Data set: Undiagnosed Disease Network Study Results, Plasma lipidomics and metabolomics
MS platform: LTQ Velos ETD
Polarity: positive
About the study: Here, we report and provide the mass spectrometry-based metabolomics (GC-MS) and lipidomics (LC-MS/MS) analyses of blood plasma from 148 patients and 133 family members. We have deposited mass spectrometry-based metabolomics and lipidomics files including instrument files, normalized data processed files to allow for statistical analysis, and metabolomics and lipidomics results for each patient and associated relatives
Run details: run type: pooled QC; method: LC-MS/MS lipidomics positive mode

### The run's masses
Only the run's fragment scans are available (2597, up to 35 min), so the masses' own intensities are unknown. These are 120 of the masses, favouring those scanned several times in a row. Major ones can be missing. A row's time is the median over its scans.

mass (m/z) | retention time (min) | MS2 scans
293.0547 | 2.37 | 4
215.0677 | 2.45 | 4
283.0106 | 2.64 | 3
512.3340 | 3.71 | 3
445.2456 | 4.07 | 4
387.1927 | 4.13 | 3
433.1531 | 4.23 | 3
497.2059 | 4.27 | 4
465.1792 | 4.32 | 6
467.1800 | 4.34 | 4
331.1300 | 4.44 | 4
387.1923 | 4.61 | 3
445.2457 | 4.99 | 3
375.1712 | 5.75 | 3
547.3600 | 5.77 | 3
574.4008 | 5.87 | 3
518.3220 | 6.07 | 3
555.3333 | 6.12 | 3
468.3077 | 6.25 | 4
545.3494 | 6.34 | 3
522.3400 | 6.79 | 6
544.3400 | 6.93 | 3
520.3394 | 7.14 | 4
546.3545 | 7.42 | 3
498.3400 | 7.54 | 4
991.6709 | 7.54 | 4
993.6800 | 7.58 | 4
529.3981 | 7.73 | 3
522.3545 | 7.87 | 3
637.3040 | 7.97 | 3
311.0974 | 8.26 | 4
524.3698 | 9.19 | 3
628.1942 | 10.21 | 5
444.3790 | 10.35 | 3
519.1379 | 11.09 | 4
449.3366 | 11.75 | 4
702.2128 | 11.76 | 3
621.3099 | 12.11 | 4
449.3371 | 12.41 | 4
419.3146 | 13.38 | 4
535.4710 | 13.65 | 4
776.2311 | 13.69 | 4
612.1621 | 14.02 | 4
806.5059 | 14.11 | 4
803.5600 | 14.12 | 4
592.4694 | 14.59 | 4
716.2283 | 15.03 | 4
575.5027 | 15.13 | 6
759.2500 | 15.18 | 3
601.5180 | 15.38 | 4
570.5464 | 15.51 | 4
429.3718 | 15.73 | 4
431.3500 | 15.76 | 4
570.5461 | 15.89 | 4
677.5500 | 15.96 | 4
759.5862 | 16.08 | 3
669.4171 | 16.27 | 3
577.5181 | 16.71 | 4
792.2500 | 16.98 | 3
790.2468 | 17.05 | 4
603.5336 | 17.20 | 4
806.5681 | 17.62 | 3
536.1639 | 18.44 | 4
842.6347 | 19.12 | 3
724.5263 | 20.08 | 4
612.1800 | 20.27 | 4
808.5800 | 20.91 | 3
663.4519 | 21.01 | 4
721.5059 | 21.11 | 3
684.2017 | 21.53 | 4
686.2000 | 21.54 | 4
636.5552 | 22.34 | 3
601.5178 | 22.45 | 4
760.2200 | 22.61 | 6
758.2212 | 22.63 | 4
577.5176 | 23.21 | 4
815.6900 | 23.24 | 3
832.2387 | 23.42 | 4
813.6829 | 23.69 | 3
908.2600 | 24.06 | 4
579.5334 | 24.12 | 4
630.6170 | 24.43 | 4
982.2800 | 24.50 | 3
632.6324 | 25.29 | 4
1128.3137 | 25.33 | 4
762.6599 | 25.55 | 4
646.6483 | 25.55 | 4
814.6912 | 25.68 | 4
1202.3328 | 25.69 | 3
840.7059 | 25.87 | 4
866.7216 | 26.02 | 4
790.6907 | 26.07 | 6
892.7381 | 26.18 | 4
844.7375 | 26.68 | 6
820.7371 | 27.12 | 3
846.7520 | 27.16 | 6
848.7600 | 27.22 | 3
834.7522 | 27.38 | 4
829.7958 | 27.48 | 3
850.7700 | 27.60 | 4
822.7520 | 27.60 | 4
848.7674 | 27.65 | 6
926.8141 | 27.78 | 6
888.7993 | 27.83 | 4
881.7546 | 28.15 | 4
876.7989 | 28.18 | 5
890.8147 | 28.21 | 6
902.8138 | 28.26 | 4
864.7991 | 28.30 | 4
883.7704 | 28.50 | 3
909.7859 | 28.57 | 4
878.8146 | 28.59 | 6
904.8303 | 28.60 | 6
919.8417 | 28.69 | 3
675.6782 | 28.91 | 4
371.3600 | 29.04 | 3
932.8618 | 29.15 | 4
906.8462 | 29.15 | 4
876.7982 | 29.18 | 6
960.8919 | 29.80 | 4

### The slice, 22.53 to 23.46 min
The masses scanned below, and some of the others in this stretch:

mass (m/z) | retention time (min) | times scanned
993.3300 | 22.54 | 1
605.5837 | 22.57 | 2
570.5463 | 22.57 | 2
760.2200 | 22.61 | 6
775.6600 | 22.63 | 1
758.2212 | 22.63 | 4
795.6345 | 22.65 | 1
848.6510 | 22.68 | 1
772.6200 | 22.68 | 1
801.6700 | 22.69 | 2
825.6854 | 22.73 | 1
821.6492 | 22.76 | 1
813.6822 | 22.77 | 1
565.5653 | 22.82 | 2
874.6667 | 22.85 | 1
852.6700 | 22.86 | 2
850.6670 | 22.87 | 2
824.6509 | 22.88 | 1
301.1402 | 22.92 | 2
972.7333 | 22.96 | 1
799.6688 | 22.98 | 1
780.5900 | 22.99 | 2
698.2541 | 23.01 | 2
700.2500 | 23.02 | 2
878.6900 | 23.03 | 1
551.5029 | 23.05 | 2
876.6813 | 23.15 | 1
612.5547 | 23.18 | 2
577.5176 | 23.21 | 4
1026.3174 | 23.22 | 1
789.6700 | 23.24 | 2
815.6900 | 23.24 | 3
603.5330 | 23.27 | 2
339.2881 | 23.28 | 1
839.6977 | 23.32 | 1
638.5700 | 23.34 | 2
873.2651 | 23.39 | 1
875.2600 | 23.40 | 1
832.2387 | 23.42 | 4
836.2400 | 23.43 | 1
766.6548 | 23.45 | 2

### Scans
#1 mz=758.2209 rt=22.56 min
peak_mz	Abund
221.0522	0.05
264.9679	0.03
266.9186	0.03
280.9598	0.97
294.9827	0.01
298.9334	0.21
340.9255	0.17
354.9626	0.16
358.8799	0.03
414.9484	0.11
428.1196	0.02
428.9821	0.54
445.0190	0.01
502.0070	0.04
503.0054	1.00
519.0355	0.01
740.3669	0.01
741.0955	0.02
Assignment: Reads as siloxane background ion. This scan alone may not settle the call. Confidence 0.93.

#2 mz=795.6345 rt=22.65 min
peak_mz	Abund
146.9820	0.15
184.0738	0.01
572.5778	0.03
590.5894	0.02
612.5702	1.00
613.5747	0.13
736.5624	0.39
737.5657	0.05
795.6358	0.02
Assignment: Ion C44H89N2NaO6P+, likely [M+Na]+ of C44H89N2O6P; structure open. Confidence 0.78. Class: Sphingolipids.
Peak formulas, by exact mass: 146.9820 C2H5NaO4P+ | 736.5624 C41H80NNaO6P+ loss of C3H9N | 795.6358 precursor

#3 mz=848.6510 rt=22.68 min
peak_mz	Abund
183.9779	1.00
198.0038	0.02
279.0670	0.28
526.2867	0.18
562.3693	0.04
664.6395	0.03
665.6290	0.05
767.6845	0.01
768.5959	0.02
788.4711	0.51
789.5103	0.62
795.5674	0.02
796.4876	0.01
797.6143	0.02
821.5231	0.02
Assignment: Best ion formula, uncertain: C50H91NO7P+. This scan alone may not settle the call. Much of the strong signal is not assigned to this ion.

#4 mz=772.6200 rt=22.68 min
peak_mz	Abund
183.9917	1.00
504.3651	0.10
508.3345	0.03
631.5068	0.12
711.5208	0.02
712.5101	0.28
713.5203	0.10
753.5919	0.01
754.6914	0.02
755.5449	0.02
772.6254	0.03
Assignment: Best ion formula, uncertain: C44H87NO7P+. Confidence 0.71. Class: Glycerophospholipids.
Peak formulas, by exact mass: 183.9917 C7H5O4P+• | 631.5068 C36H72O6P+ | 772.6254 precursor

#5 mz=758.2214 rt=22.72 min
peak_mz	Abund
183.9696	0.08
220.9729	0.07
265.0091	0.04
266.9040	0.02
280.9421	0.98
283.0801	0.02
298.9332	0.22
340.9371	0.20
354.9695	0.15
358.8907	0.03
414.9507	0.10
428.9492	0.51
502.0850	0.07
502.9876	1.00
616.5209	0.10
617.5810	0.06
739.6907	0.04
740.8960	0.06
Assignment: Reads as siloxane background ion. This scan alone may not settle the call. Confidence 0.93.

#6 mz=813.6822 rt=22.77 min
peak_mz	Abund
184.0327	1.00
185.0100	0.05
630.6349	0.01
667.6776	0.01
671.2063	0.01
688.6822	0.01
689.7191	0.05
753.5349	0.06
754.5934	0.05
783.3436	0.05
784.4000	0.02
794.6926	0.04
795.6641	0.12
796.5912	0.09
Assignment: Best ion formula, uncertain: C47H94N2O6P+. This scan alone may not settle the call.

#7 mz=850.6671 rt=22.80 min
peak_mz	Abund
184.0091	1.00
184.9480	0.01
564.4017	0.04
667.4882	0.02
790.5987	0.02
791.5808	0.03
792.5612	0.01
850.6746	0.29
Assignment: Best ion formula, uncertain: C50H93NO7P+. This scan alone may not settle the call.

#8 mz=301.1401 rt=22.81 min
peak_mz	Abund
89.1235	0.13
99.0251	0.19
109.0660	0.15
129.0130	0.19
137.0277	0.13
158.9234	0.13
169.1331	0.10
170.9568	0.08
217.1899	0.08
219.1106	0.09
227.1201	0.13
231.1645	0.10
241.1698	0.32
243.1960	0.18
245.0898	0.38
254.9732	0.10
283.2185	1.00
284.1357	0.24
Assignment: Best ion formula, uncertain: C16H22NaO4+. This scan alone may not settle the call.

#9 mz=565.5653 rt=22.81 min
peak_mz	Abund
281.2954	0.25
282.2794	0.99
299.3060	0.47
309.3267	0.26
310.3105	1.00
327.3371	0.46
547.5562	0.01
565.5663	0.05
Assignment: Likely N-[2-(hexadecanoylamino)ethyl]octadecanamide, CCCCCCCCCCCCCCCCCC(=O)NCCNC(=O)CCCCCCCCCCCCCCC or a close isomer (C36H72N2O2, [M+H]+). Confidence 0.73. Class: Fatty Acyls.
Peak formulas, by exact mass: 281.2954 C18H37N2+ | 282.2794 C18H36NO+ | 299.3060 C18H39N2O+ | 309.3267 C20H41N2+ | 310.3105 C20H40NO+ | 327.3371 C20H43N2O+ | 565.5663 precursor

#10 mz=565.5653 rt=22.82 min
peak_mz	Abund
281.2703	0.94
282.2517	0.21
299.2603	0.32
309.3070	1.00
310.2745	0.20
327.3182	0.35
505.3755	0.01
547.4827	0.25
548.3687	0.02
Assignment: Ion formula C36H73N2O2+; adduct and structure open. This scan alone may not settle the call. Much of the strong signal is not assigned to this ion.

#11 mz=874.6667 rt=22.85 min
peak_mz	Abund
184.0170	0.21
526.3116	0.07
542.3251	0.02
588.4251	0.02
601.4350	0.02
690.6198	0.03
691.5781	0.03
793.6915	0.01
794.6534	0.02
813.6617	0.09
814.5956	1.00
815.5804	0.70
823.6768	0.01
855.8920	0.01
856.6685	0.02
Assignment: Best ion formula, uncertain: C52H93NO7P+. This scan alone may not settle the call. Much of the strong signal is not assigned to this ion.

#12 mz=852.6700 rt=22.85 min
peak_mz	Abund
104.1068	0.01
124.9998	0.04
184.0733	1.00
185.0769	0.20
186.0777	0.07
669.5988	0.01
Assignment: A weak lead: PC O-42:5, C50H92NO7P, [M+H]+. What was isolated is the M+2 isotope of that ion. Confidence 0.70.

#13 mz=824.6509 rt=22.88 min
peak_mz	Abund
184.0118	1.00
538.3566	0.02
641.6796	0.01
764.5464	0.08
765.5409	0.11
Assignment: Best ion formula, uncertain: C48H91NO7P+. This scan alone may not settle the call.

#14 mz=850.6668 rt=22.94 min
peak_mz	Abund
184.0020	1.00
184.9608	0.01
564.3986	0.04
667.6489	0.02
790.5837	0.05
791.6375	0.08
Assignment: Probably PC 42:3, C50H94NO8P, as [M+H-H2O]+. This scan alone may not settle the call. Confidence 0.71.

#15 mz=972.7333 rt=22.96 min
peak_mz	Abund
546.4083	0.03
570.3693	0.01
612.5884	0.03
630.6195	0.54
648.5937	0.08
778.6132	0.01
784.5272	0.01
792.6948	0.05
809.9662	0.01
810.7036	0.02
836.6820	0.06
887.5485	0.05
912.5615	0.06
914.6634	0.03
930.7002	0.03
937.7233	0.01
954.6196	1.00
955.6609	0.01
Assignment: Best ion formula, uncertain: C54H102NO13+. Much of the strong signal is not assigned to this ion.

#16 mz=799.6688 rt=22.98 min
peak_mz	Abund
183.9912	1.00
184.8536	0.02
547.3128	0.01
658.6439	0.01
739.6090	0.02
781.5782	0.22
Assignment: A weak lead: SM 41:2;O2, C46H91N2O6P, [M+H]+. This scan alone may not settle the call. Confidence 0.67.
Peak formulas, by exact mass: 183.9912 C7H5O4P+•

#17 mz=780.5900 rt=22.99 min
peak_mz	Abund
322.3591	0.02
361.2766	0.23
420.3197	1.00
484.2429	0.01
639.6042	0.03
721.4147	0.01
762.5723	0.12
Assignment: Best ion formula, uncertain: C45H83NO7P+.

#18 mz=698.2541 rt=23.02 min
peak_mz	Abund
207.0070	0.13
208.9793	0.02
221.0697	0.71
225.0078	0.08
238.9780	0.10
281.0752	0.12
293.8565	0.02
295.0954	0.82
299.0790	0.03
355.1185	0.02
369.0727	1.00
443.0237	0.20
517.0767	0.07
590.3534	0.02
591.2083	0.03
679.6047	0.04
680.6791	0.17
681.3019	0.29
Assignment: Reads as siloxane background ion. This scan alone may not settle the call. Confidence 0.93.

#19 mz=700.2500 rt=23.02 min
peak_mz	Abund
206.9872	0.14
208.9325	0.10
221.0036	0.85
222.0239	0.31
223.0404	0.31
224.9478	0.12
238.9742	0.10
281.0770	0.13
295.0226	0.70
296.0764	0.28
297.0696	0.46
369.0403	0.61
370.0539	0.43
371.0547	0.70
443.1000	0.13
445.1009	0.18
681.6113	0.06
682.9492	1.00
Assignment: Reads as siloxane background ion. This scan alone may not settle the call. Confidence 0.93.

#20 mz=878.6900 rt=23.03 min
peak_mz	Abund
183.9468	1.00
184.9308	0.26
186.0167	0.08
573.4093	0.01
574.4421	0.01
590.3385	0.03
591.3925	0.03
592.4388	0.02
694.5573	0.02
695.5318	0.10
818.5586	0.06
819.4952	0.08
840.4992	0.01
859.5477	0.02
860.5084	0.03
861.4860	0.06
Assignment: Best ion formula, uncertain: C52H95NO7P+. What was isolated is the M+2 isotope of that ion.

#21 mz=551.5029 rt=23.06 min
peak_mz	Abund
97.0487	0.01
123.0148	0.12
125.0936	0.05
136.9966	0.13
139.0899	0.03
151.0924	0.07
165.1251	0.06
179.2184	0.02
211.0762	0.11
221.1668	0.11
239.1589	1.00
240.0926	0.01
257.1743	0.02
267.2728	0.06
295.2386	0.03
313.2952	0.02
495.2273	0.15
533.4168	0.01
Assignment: Ion formula C35H67O4+; adduct and structure open. This scan alone may not settle the call. Much of the strong signal is not assigned to this ion.

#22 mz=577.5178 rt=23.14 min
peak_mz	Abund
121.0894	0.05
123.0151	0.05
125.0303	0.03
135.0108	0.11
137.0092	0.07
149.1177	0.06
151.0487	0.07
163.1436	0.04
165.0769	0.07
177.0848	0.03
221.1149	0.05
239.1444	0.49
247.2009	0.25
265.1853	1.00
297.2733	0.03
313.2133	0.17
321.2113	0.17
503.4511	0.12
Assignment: Ion formula C37H69O4+; adduct and structure open. This scan alone may not settle the call. Much of the strong signal is not assigned to this ion.

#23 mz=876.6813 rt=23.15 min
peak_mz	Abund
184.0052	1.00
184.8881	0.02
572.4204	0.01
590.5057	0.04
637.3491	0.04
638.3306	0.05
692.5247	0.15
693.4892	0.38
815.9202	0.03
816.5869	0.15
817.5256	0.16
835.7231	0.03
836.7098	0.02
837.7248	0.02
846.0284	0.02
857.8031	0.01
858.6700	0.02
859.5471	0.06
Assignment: Best ion formula, uncertain: C52H95NO7P+. This scan alone may not settle the call. Much of the strong signal is not assigned to this ion.

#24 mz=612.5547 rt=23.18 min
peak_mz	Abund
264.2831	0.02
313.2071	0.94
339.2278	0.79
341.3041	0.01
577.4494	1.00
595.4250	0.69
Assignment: Ion formula C37H74NO5+; adduct and structure open. This scan alone may not settle the call. Much of the strong signal is not assigned to this ion.

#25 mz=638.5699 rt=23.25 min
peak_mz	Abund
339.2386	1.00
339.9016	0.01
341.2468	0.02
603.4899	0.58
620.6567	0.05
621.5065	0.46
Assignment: Best ion formula, uncertain: C39H76NO5+. This scan alone may not settle the call. Much of the strong signal is not assigned to this ion.

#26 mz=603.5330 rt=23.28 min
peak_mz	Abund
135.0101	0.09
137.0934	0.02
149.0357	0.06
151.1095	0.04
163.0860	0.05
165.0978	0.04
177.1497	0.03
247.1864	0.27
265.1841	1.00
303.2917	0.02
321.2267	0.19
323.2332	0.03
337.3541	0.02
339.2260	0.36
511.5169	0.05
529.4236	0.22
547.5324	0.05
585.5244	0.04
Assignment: Ion formula C39H71O4+; adduct and structure open. This scan alone may not settle the call. Much of the strong signal is not assigned to this ion.

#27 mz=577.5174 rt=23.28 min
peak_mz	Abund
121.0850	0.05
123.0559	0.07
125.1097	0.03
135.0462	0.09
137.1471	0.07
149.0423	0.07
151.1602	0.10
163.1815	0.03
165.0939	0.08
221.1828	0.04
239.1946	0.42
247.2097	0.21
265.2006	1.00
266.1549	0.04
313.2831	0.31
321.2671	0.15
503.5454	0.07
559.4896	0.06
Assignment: Best ion formula, uncertain: C37H69O4+. This scan alone may not settle the call. Much of the strong signal is not assigned to this ion.

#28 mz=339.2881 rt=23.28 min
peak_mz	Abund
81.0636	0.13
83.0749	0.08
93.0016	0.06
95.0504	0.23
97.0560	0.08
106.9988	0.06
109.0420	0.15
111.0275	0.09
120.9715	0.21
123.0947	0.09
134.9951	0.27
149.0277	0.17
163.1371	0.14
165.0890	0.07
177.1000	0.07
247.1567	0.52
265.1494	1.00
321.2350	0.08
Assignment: Ion formula C21H39O3+; adduct and structure open. This scan alone may not settle the call. Much of the strong signal is not assigned to this ion.

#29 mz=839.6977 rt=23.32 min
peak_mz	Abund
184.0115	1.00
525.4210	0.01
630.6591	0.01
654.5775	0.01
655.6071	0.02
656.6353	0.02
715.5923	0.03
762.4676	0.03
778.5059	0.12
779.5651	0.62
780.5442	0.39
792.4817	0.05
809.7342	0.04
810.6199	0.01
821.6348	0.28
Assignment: Ion formula C49H96N2O6P+; adduct and structure open. This scan alone may not settle the call. Much of the strong signal is not assigned to this ion.

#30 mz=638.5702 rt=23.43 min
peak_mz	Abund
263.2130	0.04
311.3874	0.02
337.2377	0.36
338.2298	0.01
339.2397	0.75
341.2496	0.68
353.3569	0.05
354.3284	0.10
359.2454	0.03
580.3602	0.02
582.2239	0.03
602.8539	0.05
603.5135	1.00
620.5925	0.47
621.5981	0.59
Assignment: Best ion formula, uncertain: C39H76NO5+. This scan alone may not settle the call. Much of the strong signal is not assigned to this ion.

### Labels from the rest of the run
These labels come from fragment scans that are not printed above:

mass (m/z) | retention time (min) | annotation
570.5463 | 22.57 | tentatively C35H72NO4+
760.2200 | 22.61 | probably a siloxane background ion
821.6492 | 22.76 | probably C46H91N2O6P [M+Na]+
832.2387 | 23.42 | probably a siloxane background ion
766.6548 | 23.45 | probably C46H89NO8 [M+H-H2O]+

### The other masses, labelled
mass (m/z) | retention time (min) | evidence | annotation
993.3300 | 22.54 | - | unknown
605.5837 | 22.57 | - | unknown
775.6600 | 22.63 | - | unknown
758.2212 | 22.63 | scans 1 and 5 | probably a siloxane background ion
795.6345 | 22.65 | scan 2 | probably C44H89N2O6P [M+Na]+
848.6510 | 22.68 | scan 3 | tentatively C50H91NO7P+ (the spectrum may be mixed)
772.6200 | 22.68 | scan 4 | tentatively C44H87NO7P+
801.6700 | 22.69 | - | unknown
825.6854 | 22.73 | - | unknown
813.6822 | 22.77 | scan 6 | tentatively C47H94N2O6P+
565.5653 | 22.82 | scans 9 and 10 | likely N-[2-(hexadecanoylamino)ethyl]octadecanamide or an isomer, C36H72N2O2 [M+H]+, usually a lab contaminant
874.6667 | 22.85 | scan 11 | tentatively C52H93NO7P+ (the spectrum may be mixed)
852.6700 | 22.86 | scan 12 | perhaps an isotope peak of C50H93NO7P+
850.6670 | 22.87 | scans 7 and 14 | likely PC 42:3, C50H94NO8P [M+H-H2O]+
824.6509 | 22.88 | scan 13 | tentatively C48H91NO7P+
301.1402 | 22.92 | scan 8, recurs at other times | tentatively C16H22NaO4+ (perhaps background, or a peak's tail)
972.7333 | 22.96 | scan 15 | tentatively C54H102NO13+ (the spectrum may be mixed)
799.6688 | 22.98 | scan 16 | tentatively SM 41:2;O2, C46H91N2O6P [M+H]+
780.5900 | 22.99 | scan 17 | tentatively C45H83NO7P+
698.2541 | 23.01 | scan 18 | probably a siloxane background ion
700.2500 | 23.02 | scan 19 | probably a siloxane background ion
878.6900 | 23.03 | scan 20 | perhaps an isotope peak of C52H95NO7P+
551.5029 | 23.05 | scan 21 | probably C35H67O4+ (the spectrum may be mixed)
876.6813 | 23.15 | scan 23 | tentatively C52H95NO7P+ (the spectrum may be mixed)
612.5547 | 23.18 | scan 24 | probably C37H74NO5+ (the spectrum may be mixed)
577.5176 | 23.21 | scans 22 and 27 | probably C37H69O4+ (the spectrum may be mixed)
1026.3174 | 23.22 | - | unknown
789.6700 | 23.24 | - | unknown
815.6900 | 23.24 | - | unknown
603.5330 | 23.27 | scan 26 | probably C39H71O4+ (the spectrum may be mixed)
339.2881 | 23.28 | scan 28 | probably C21H39O3+ (the spectrum may be mixed)
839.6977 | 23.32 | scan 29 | probably C49H96N2O6P+ (the spectrum may be mixed)
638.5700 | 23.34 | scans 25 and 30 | tentatively C39H76NO5+ (the spectrum may be mixed)
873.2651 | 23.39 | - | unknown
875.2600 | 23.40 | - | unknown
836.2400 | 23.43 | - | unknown